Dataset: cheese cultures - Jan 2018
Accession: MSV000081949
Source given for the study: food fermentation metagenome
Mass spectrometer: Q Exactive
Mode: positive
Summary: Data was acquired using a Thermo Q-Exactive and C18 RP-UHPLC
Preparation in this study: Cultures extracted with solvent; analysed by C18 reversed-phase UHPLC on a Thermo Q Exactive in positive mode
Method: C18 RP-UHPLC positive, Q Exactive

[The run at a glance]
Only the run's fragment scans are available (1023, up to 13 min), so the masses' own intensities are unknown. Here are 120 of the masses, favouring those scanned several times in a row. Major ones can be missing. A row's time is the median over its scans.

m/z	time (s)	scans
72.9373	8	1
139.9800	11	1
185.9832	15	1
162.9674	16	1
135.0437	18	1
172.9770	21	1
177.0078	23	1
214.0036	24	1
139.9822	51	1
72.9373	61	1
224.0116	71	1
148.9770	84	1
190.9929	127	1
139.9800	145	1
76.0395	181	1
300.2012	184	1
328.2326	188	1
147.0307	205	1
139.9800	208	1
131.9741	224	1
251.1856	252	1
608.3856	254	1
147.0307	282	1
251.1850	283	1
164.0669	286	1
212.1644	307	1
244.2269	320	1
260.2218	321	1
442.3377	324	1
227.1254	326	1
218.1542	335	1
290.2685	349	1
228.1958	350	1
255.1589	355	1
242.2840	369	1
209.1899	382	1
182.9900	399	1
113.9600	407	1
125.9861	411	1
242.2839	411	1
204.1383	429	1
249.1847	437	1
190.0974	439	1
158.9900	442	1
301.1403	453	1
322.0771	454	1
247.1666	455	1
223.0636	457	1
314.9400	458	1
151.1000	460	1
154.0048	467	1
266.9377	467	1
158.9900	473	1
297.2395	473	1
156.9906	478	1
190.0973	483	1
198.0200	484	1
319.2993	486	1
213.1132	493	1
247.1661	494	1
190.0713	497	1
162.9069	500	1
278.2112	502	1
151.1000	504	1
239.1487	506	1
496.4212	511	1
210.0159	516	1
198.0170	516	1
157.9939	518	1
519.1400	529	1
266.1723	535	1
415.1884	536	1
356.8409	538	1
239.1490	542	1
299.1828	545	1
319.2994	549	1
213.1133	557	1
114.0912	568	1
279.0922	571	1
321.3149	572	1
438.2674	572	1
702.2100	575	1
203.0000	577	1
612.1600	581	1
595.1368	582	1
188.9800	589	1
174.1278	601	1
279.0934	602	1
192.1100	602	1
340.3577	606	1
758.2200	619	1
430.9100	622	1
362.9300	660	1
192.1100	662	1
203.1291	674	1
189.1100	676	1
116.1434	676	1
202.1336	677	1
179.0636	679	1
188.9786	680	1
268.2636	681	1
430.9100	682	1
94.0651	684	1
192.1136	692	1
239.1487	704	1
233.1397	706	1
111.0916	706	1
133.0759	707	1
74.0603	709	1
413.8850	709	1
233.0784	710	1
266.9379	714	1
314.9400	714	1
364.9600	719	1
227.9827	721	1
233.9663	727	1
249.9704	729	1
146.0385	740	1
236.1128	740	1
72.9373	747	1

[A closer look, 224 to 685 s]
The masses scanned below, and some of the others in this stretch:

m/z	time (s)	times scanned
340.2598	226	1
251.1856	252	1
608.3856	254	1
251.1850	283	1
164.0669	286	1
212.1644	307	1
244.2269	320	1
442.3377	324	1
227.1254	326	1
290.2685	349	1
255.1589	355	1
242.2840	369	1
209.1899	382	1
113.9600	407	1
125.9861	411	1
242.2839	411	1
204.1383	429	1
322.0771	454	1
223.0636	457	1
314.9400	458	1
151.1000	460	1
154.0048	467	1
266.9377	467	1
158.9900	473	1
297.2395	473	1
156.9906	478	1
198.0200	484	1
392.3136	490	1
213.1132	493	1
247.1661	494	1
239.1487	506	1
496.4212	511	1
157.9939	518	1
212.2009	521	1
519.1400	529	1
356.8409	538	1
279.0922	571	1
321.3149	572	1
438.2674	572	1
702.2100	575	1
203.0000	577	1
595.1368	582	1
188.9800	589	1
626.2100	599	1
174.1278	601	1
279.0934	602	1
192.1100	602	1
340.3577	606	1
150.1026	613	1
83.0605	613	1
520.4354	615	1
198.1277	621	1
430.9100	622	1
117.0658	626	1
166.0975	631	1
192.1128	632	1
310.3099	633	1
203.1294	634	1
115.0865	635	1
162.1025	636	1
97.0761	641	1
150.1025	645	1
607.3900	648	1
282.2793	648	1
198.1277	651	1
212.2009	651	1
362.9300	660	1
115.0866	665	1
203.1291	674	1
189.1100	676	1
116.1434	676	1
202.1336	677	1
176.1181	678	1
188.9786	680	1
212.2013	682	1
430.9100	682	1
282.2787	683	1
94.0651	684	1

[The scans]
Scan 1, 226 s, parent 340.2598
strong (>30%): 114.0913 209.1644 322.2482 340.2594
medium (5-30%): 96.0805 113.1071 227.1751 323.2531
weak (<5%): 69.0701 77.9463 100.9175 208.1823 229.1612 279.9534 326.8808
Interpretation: Likely O=C1CCCCCNC(=O)CCCCCNC(=O)CCCCCN1 (C18H33N3O3, [M+H]+). Estimated probability 0.74. Likely class: Lactams.
Assigned peaks: 96.0805: C6H10N+; 113.1071: C6H13N2+; 114.0913: C6H12NO+; 209.1644: C12H21N2O+; 227.1751: C12H23N2O2+; 322.2482: C18H32N3O2+ (loss of H2O); 340.2594: C18H34N3O3+ precursor
Possible structures for C18H33N3O3 [M+H]+ (probability): O=C1CCCCCNC(=O)CCCCCNC(=O)CCCCCN1 (74%); something else (26%)

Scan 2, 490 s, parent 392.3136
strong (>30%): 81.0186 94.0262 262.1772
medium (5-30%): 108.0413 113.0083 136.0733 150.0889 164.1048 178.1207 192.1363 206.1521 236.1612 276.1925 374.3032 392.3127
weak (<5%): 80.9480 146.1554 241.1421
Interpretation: Mass differences fit H2O to 374.3032. Ranked ion formulas (unconfirmed): C22H43NNaO3+, score 0.12. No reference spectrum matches.

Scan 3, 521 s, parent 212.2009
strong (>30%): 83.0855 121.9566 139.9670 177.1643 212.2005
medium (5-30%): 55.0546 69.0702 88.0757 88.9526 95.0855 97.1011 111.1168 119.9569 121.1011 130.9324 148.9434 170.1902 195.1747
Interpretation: Composition C13H26NO+; not identified further.

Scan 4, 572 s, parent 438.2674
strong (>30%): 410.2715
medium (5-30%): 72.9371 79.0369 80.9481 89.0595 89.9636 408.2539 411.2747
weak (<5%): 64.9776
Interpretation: Mass differences fit CO to 410.2715. Ranked ion formulas (unconfirmed): C24H40NO4S+, score 0.38. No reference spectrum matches.

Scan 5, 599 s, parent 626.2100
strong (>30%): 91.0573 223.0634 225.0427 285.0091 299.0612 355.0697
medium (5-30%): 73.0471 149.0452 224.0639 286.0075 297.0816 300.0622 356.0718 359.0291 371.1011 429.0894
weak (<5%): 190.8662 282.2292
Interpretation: Likely siloxane background ion. Estimated probability 0.95.

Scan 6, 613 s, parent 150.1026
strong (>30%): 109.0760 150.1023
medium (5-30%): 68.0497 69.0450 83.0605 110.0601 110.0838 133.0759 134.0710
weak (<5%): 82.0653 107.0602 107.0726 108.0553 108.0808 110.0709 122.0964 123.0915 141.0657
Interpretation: Composition C8H12N3+; not identified further. Estimated probability 1.00.
Assigned peaks: 68.0497: C4H6N+ (loss of C4H6N2); 69.0450: C3H5N2+ (loss of C5H7N); 83.0605: C4H7N2+ (loss of C4H5N); 107.0602: C6H7N2+ (loss of C2H5N); 108.0553: C5H6N3+ (loss of C3H6); 108.0808: C7H10N+ (loss of CH2N2); 109.0760: C6H9N2+ (loss of C2H3N); 110.0709: C5H8N3+ (loss of C3H4); 123.0915: C7H11N2+ (loss of HCN); 133.0759: C8H9N2+ (loss of NH3); 134.0710: C7H8N3+ (loss of CH4); 150.1023: C8H12N3+ precursor

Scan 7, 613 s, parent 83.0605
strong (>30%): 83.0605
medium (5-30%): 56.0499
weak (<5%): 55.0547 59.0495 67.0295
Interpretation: C4H7N2+; most likely C4H6N2 as [M+H]+. No structure assigned. Estimated probability 0.97.
Assigned peaks: 56.0499: C3H6N+ (loss of HCN); 67.0295: C3H3N2+ (loss of CH4); 83.0605: C4H7N2+ precursor
Possible structures for C4H6N2 [M+H]+ (probability): 1-Methylimidazole, Cn1ccnc1 (35%); 4-methylimidazole, Cc1cnc[nH]1 (14%); Fomepizole, Cc1cn[nH]c1 (6%); 2-Methylimidazole, Cc1ncc[nH]1 (6%); something else (39%)

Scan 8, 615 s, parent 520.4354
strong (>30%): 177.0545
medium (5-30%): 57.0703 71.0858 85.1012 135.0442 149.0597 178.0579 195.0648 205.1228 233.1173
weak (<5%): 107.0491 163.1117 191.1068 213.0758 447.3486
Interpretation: C32H58NO4+; most likely C32H54O4 as [M+NH4]+. No structure assigned. Estimated probability 0.95.
Assigned peaks: 57.0703: C4H9+; 71.0858: C5H11+; 85.1012: C6H13+; 107.0491: C7H7O+; 135.0442: C8H7O2+; 149.0597: C9H9O2+; 177.0545: C10H9O3+; 195.0648: C10H11O4+; 205.1228: C13H17O2+; 233.1173: C14H17O3+

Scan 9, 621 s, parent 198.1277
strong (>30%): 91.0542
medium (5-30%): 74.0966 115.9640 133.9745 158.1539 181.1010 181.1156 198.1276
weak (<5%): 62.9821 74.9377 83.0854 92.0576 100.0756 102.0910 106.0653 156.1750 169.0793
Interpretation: Composition C14H16N+; not identified further. Estimated probability 1.00. Likely class: Benzene and substituted derivatives.
Assigned peaks: 91.0542: C7H7+; 181.1010: C14H13+ (loss of NH3); 198.1276: C14H16N+ precursor

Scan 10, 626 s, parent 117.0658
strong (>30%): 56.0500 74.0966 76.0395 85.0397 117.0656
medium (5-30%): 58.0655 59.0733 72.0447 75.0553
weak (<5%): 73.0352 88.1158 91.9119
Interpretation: Composition C4H9N2O2+; not identified further. Estimated probability 1.00.
Assigned peaks: 56.0500: C3H6N+ (loss of CH3NO2); 58.0655: C3H8N+ (loss of CHNO2); 72.0447: C3H6NO+ (loss of CH3NO); 75.0553: C2H7N2O+ (loss of C2H2O); 76.0395: C2H6NO2+ (loss of C2H3N); 85.0397: C3H5N2O+ (loss of CH4O); 117.0656: C4H9N2O2+ precursor

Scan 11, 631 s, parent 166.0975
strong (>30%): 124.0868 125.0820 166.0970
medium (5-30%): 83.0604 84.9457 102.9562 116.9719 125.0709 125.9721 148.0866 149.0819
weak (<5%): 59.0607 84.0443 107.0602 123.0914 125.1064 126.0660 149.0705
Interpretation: C8H12N3O+; most likely C8H11N3O as [M+H]+. No structure assigned. Estimated probability 0.90.
Assigned peaks: 83.0604: C4H7N2+ (loss of C4H5NO); 84.0443: C4H6NO+ (loss of C4H6N2); 124.0868: C6H10N3+ (loss of C2H2O); 125.0709: C6H9N2O+ (loss of C2H3N); 148.0866: C8H10N3+ (loss of H2O); 166.0970: C8H12N3O+ precursor
Possible structures for C8H11N3O [M+H]+ (probability): N-(4,6-dimethylpyrimidin-2-yl)acetamide, CC(=O)Nc1nc(C)cc(C)n1 (8%); N-(2,6-dimethylpyrimidin-4-yl)acetamide, CC(=O)Nc1cc(C)nc(C)n1 (in silico) (4%); 1-(4,6-dimethyl-1,3,5-triazin-2-yl)propan-2-one, CC(=O)Cc1nc(C)nc(C)n1 (4%); something else (84%)

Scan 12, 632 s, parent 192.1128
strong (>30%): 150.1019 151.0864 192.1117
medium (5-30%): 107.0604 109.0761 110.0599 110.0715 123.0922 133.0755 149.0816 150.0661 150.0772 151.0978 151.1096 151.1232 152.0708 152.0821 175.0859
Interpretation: Composition C10H14N3O+; not identified further. Estimated probability 0.98.
Assigned peaks: 107.0604: C6H7N2+ (loss of C4H7NO); 109.0761: C6H9N2+ (loss of C4H5NO); 110.0599: C6H8NO+ (loss of C4H6N2); 110.0715: C5H8N3+ (loss of C5H6O); 123.0922: C7H11N2+ (loss of C3H3NO); 133.0755: C8H9N2+ (loss of C2H5NO); 150.0661: C7H8N3O+ (loss of C3H6); 150.1019: C8H12N3+ (loss of C2H2O); 151.0864: C8H11N2O+ (loss of C2H3N); 151.1096: C8H13N3+•; 152.0821: C7H10N3O+ (loss of C3H4); 175.0859: C10H11N2O+ (loss of NH3); 192.1117: C10H14N3O+ precursor

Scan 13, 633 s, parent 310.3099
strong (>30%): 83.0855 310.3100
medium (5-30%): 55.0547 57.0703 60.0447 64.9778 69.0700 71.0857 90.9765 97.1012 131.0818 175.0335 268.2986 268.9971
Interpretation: Composition C20H40NO+; not identified further. Estimated probability 1.00.
Assigned peaks: 55.0547: C4H7+; 57.0703: C4H9+; 60.0447: C2H6NO+; 69.0700: C5H9+; 71.0857: C5H11+; 83.0855: C6H11+; 97.1012: C7H13+; 310.3100: C20H40NO+ precursor

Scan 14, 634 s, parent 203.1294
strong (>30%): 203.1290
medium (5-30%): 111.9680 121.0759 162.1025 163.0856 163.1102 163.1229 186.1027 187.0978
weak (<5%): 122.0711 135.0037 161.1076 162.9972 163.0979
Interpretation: Composition C11H15N4+; not identified further. Estimated probability 1.00.
Assigned peaks: 121.0759: C7H9N2+ (loss of C4H6N2); 122.0711: C6H8N3+ (loss of C5H7N); 161.1076: C10H13N2+ (loss of CH2N2); 162.1025: C9H12N3+ (loss of C2H3N); 163.0979: C8H11N4+ (loss of C3H4); 163.1102: C9H13N3+•; 163.1229: C10H15N2+ (loss of CN2); 186.1027: C11H12N3+ (loss of NH3); 187.0978: C10H11N4+ (loss of CH4); 203.1290: C11H15N4+ precursor

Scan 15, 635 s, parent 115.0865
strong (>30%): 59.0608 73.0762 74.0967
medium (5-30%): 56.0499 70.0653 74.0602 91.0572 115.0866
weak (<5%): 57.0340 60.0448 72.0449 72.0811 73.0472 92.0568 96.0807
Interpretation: C5H11N2O+; most likely C5H10N2O as [M+H]+. No structure assigned. Estimated probability 0.96.
Assigned peaks: 56.0499: C3H6N+ (loss of C2H5NO); 59.0608: C2H7N2+ (loss of C3H4O); 60.0448: C2H6NO+ (loss of C3H5N); 70.0653: C4H8N+ (loss of CH3NO); 73.0762: C3H9N2+ (loss of C2H2O); 74.0602: C3H8NO+ (loss of C2H3N); 115.0866: C5H11N2O+ precursor
Possible structures for C5H10N2O [M+H]+ (probability): N-ethanimidoyl-N-methylacetamide, CC(=N)N(C)C(C)=O (7%); N-(1-aminopropylidene)acetamide, CCC(N)=NC(C)=O (5%); something else (88%)

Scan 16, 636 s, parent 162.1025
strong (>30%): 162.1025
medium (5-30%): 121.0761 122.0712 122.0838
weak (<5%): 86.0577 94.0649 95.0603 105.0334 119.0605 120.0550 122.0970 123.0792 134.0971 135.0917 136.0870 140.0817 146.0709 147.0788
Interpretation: Composition C9H12N3+; not identified further. Estimated probability 1.00.
Assigned peaks: 94.0649: C6H8N+ (loss of C3H4N2); 95.0603: C5H7N2+ (loss of C4H5N); 119.0605: C7H7N2+ (loss of C2H5N); 120.0550: C6H6N3+ (loss of C3H6); 121.0761: C7H9N2+ (loss of C2H3N); 122.0712: C6H8N3+ (loss of C3H4); 122.0838: C7H10N2+•; 122.0970: C8H12N+ (loss of CN2); 123.0792: C6H9N3+•; 135.0917: C8H11N2+ (loss of HCN); 136.0870: C7H10N3+ (loss of C2H2); 146.0709: C8H8N3+ (loss of CH4); 147.0788: C8H9N3+•; 162.1025: C9H12N3+ precursor

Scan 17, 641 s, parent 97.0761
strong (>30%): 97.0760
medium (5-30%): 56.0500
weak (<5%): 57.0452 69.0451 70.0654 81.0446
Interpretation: Composition C5H9N2+; not identified further. Estimated probability 1.00. Likely class: Azoles.
Assigned peaks: 56.0500: C3H6N+ (loss of C2H3N); 57.0452: C2H5N2+ (loss of C3H4); 69.0451: C3H5N2+ (loss of C2H4); 70.0654: C4H8N+ (loss of HCN); 81.0446: C4H5N2+ (loss of CH4); 97.0760: C5H9N2+ precursor

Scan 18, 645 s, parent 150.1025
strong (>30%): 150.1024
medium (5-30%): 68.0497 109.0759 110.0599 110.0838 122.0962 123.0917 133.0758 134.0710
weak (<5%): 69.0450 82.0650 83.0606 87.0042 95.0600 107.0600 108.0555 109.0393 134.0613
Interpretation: Composition C8H12N3+; not identified further. Estimated probability 1.00.
Assigned peaks: 68.0497: C4H6N+ (loss of C4H6N2); 69.0450: C3H5N2+ (loss of C5H7N); 83.0606: C4H7N2+ (loss of C4H5N); 109.0759: C6H9N2+ (loss of C2H3N); 123.0917: C7H11N2+ (loss of HCN); 133.0758: C8H9N2+ (loss of NH3); 134.0710: C7H8N3+ (loss of CH4); 150.1024: C8H12N3+ precursor

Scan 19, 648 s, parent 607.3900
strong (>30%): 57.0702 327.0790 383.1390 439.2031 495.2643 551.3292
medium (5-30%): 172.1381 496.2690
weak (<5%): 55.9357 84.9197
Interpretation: C38H56O4P+; most likely C38H55O4P as [M+H]+. No structure assigned. Estimated probability 0.97. Likely class: Organic phosphoric acids and derivatives.
Assigned peaks: 57.0702: C4H9+; 327.0790: C18H16O4P+; 439.2031: C26H32O4P+; 495.2643: C30H40O4P+; 551.3292: C34H48O4P+ (loss of C4H8)
Possible structures for C38H55O4P [M+H]+ (probability): CC(C)(C)c1ccc(OP(=O)(Oc2ccc(C(C)(C)C)cc2C(C)(C)C)Oc2ccc(C(C)(C)C)cc2C(C)(C)C)cc1 (in silico) (15%); (2-tert-butylphenyl) bis(2,4-ditert-butylphenyl) phosphate, CC(C)(C)c1ccc(OP(=O)(Oc2ccccc2C(C)(C)C)Oc2ccc(C(C)(C)C)cc2C(C)(C)C)c(C(C)(C)C)c1 (14%); something else (71%)

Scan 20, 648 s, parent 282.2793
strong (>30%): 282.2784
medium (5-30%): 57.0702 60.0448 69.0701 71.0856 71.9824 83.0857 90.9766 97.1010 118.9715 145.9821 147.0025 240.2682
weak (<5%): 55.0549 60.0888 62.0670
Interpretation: Composition C18H36NO+; not identified further. Estimated probability 1.00.
Assigned peaks: 55.0549: C4H7+; 57.0702: C4H9+; 60.0448: C2H6NO+; 69.0701: C5H9+; 71.0856: C5H11+; 83.0857: C6H11+; 97.1010: C7H13+; 240.2682: C16H34N+ (loss of C2H2O); 282.2784: C18H36NO+ precursor
Possible structures (probability): CCCCCCC=CCCCCCCCCNC(C)=O as [M+H]+ (in silico) (13%); N-[(2S,3R)-3-hydroxyhexadecan-2-yl]acetamide, CCCCCCCCCCCCCC(O)C(C)NC(C)=O as [M+H-H2O]+ (8%); something else (79%)

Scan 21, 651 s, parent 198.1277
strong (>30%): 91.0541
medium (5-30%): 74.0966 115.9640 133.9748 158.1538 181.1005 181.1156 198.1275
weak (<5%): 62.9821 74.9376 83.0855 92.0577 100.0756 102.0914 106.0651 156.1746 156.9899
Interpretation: Composition C14H16N+; not identified further. Estimated probability 1.00. Likely class: Benzene and substituted derivatives.
Assigned peaks: 91.0541: C7H7+; 181.1005: C14H13+ (loss of NH3); 198.1275: C14H16N+ precursor

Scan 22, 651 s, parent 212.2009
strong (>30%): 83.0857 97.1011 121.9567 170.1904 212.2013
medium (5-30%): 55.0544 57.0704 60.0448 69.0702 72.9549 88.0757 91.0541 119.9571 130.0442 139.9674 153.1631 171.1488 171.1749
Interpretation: Composition C13H26NO+; not identified further. Estimated probability 1.00.
Assigned peaks: 55.0544: C4H7+; 57.0704: C4H9+; 60.0448: C2H6NO+; 69.0702: C5H9+; 83.0857: C6H11+; 88.0757: C4H10NO+; 91.0541: C7H7+; 97.1011: C7H13+; 153.1631: C11H21+ (loss of C2H5NO); 170.1904: C11H24N+ (loss of C2H2O); 171.1749: C11H23O+ (loss of C2H3N); 212.2013: C13H26NO+ precursor
Possible structures for C13H25NO [M+H]+ (probability): N-undec-10-enylacetamide, C=CCCCCCCCCCNC(C)=O (15%); something else (85%)

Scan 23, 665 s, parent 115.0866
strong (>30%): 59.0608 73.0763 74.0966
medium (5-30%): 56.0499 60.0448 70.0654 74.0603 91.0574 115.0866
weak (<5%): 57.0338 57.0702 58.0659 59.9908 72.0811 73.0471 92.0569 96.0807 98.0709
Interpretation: C5H11N2O+; most likely C5H10N2O as [M+H]+. No structure assigned. Estimated probability 0.96.
Assigned peaks: 56.0499: C3H6N+ (loss of C2H5NO); 59.0608: C2H7N2+ (loss of C3H4O); 60.0448: C2H6NO+ (loss of C3H5N); 70.0654: C4H8N+ (loss of CH3NO); 73.0763: C3H9N2+ (loss of C2H2O); 74.0603: C3H8NO+ (loss of C2H3N); 115.0866: C5H11N2O+ precursor
Possible structures for C5H10N2O [M+H]+ (probability): N-ethanimidoyl-N-methylacetamide, CC(=N)N(C)C(C)=O (7%); N-(1-aminopropylidene)acetamide, CCC(N)=NC(C)=O (5%); something else (88%)

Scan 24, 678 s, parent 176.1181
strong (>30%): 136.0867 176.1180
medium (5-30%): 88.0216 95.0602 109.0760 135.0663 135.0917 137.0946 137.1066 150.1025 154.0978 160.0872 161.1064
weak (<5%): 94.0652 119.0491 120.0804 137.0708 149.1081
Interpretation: Composition C10H14N3+; not identified further. Estimated probability 0.97.
Assigned peaks: 94.0652: C6H8N+ (loss of C4H6N2); 95.0602: C5H7N2+ (loss of C5H7N); 109.0760: C6H9N2+ (loss of C4H5N); 120.0804: C8H10N+ (loss of C2H4N2); 135.0917: C8H11N2+ (loss of C2H3N); 136.0867: C7H10N3+ (loss of C3H4); 137.1066: C8H13N2+ (loss of C2HN); 149.1081: C9H13N2+ (loss of HCN); 150.1025: C8H12N3+ (loss of C2H2); 160.0872: C9H10N3+ (loss of CH4); 176.1180: C10H14N3+ precursor
Possible structures for C10H13N3 [M+H]+ (probability): N,2,6-trimethyl-N-prop-2-ynylpyrimidin-4-amine, C#CCN(C)c1cc(C)nc(C)n1 (10%); something else (90%)

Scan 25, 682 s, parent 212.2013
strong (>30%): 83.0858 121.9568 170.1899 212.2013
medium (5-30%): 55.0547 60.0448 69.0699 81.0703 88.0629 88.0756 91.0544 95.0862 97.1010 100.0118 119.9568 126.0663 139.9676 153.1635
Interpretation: Composition C13H26NO+; not identified further. Estimated probability 1.00.
Assigned peaks: 55.0547: C4H7+; 60.0448: C2H6NO+; 69.0699: C5H9+; 81.0703: C6H9+; 83.0858: C6H11+; 88.0756: C4H10NO+; 91.0544: C7H7+; 95.0862: C7H11+; 97.1010: C7H13+; 153.1635: C11H21+ (loss of C2H5NO); 170.1899: C11H24N+ (loss of C2H2O); 212.2013: C13H26NO+ precursor
Possible structures for C13H25NO [M+H]+ (probability): N-undec-10-enylacetamide, C=CCCCCCCCCCNC(C)=O (15%); something else (85%)

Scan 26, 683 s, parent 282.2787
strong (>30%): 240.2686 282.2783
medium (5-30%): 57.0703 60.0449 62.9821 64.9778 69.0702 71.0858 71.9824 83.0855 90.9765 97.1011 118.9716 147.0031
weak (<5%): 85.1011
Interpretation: Composition C18H36NO+; not identified further. Estimated probability 1.00.
Assigned peaks: 57.0703: C4H9+; 60.0449: C2H6NO+; 69.0702: C5H9+; 71.0858: C5H11+; 83.0855: C6H11+; 85.1011: C6H13+; 97.1011: C7H13+; 240.2686: C16H34N+ (loss of C2H2O); 282.2783: C18H36NO+ precursor
Possible structures (probability): CCCCCCC=CCCCCCCCCNC(C)=O as [M+H]+ (in silico) (13%); N-[(2S,3R)-3-hydroxyhexadecan-2-yl]acetamide, CCCCCCCCCCCCCC(O)C(C)NC(C)=O as [M+H-H2O]+ (8%); something else (79%)

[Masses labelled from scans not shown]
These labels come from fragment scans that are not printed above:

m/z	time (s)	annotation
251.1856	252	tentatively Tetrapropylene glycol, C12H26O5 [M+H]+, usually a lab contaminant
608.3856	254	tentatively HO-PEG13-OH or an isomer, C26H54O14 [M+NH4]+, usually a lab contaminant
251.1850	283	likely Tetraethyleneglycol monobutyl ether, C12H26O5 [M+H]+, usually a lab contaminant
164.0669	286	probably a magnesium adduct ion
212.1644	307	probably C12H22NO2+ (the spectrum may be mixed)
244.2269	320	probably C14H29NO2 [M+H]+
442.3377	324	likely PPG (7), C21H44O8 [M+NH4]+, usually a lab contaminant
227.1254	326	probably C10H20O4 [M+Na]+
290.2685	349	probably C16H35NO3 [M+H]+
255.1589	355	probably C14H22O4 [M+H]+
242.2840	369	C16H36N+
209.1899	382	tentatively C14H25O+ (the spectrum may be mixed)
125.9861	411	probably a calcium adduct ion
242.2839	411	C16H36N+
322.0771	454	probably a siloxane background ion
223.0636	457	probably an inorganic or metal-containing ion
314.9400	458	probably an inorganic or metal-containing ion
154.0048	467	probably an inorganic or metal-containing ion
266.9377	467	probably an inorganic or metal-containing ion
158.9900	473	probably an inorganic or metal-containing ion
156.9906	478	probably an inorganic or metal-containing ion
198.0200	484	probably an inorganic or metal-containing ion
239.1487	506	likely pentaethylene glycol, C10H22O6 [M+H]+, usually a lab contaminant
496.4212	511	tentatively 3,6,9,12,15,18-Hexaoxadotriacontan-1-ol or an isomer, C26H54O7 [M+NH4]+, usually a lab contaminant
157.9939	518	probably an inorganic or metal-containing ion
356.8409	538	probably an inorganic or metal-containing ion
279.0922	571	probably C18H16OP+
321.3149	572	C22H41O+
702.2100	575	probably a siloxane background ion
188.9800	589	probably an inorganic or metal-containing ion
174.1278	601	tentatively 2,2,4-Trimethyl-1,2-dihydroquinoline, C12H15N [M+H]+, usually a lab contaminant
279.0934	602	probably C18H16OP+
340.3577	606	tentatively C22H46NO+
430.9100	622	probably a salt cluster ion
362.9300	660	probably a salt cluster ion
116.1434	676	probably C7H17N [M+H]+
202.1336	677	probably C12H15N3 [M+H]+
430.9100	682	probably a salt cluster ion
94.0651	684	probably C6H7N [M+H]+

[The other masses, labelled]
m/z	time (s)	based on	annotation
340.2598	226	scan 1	likely O=C1CCCCCNC(=O)CCCCCNC(=O)CCCCCN1, C18H33N3O3 [M+H]+, usually a lab contaminant
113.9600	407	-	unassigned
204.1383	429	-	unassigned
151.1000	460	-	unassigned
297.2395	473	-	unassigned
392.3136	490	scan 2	unassigned
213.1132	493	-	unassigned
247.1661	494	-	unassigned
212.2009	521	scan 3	probably C13H26NO+
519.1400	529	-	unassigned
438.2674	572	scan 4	unassigned
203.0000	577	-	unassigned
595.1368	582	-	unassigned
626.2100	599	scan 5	probably a siloxane background ion
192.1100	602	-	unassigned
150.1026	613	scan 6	C8H12N3+
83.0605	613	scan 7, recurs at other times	probably C4H6N2 [M+H]+ (perhaps background, or a peak's tail)
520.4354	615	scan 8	probably C32H54O4 [M+NH4]+
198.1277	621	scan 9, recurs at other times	C14H16N+ (perhaps background, or a peak's tail)
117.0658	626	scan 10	C4H9N2O2+
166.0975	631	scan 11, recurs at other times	probably C8H11N3O [M+H]+ (perhaps background, or a peak's tail)
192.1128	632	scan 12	C10H14N3O+
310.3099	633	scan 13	C20H40NO+
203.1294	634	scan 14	C11H15N4+
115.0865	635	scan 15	probably C5H10N2O [M+H]+
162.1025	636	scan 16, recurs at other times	C9H12N3+ (perhaps background, or a peak's tail)
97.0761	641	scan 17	C5H9N2+
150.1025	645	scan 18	C8H12N3+
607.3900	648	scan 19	probably C38H55O4P [M+H]+
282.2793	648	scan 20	C18H36NO+
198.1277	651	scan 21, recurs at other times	C14H16N+ (perhaps background, or a peak's tail)
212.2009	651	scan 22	C13H26NO+
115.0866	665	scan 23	probably C5H10N2O [M+H]+
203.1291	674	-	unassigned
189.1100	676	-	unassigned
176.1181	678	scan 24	C10H14N3+
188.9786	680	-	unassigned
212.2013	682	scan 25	C13H26NO+
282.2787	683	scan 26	C18H36NO+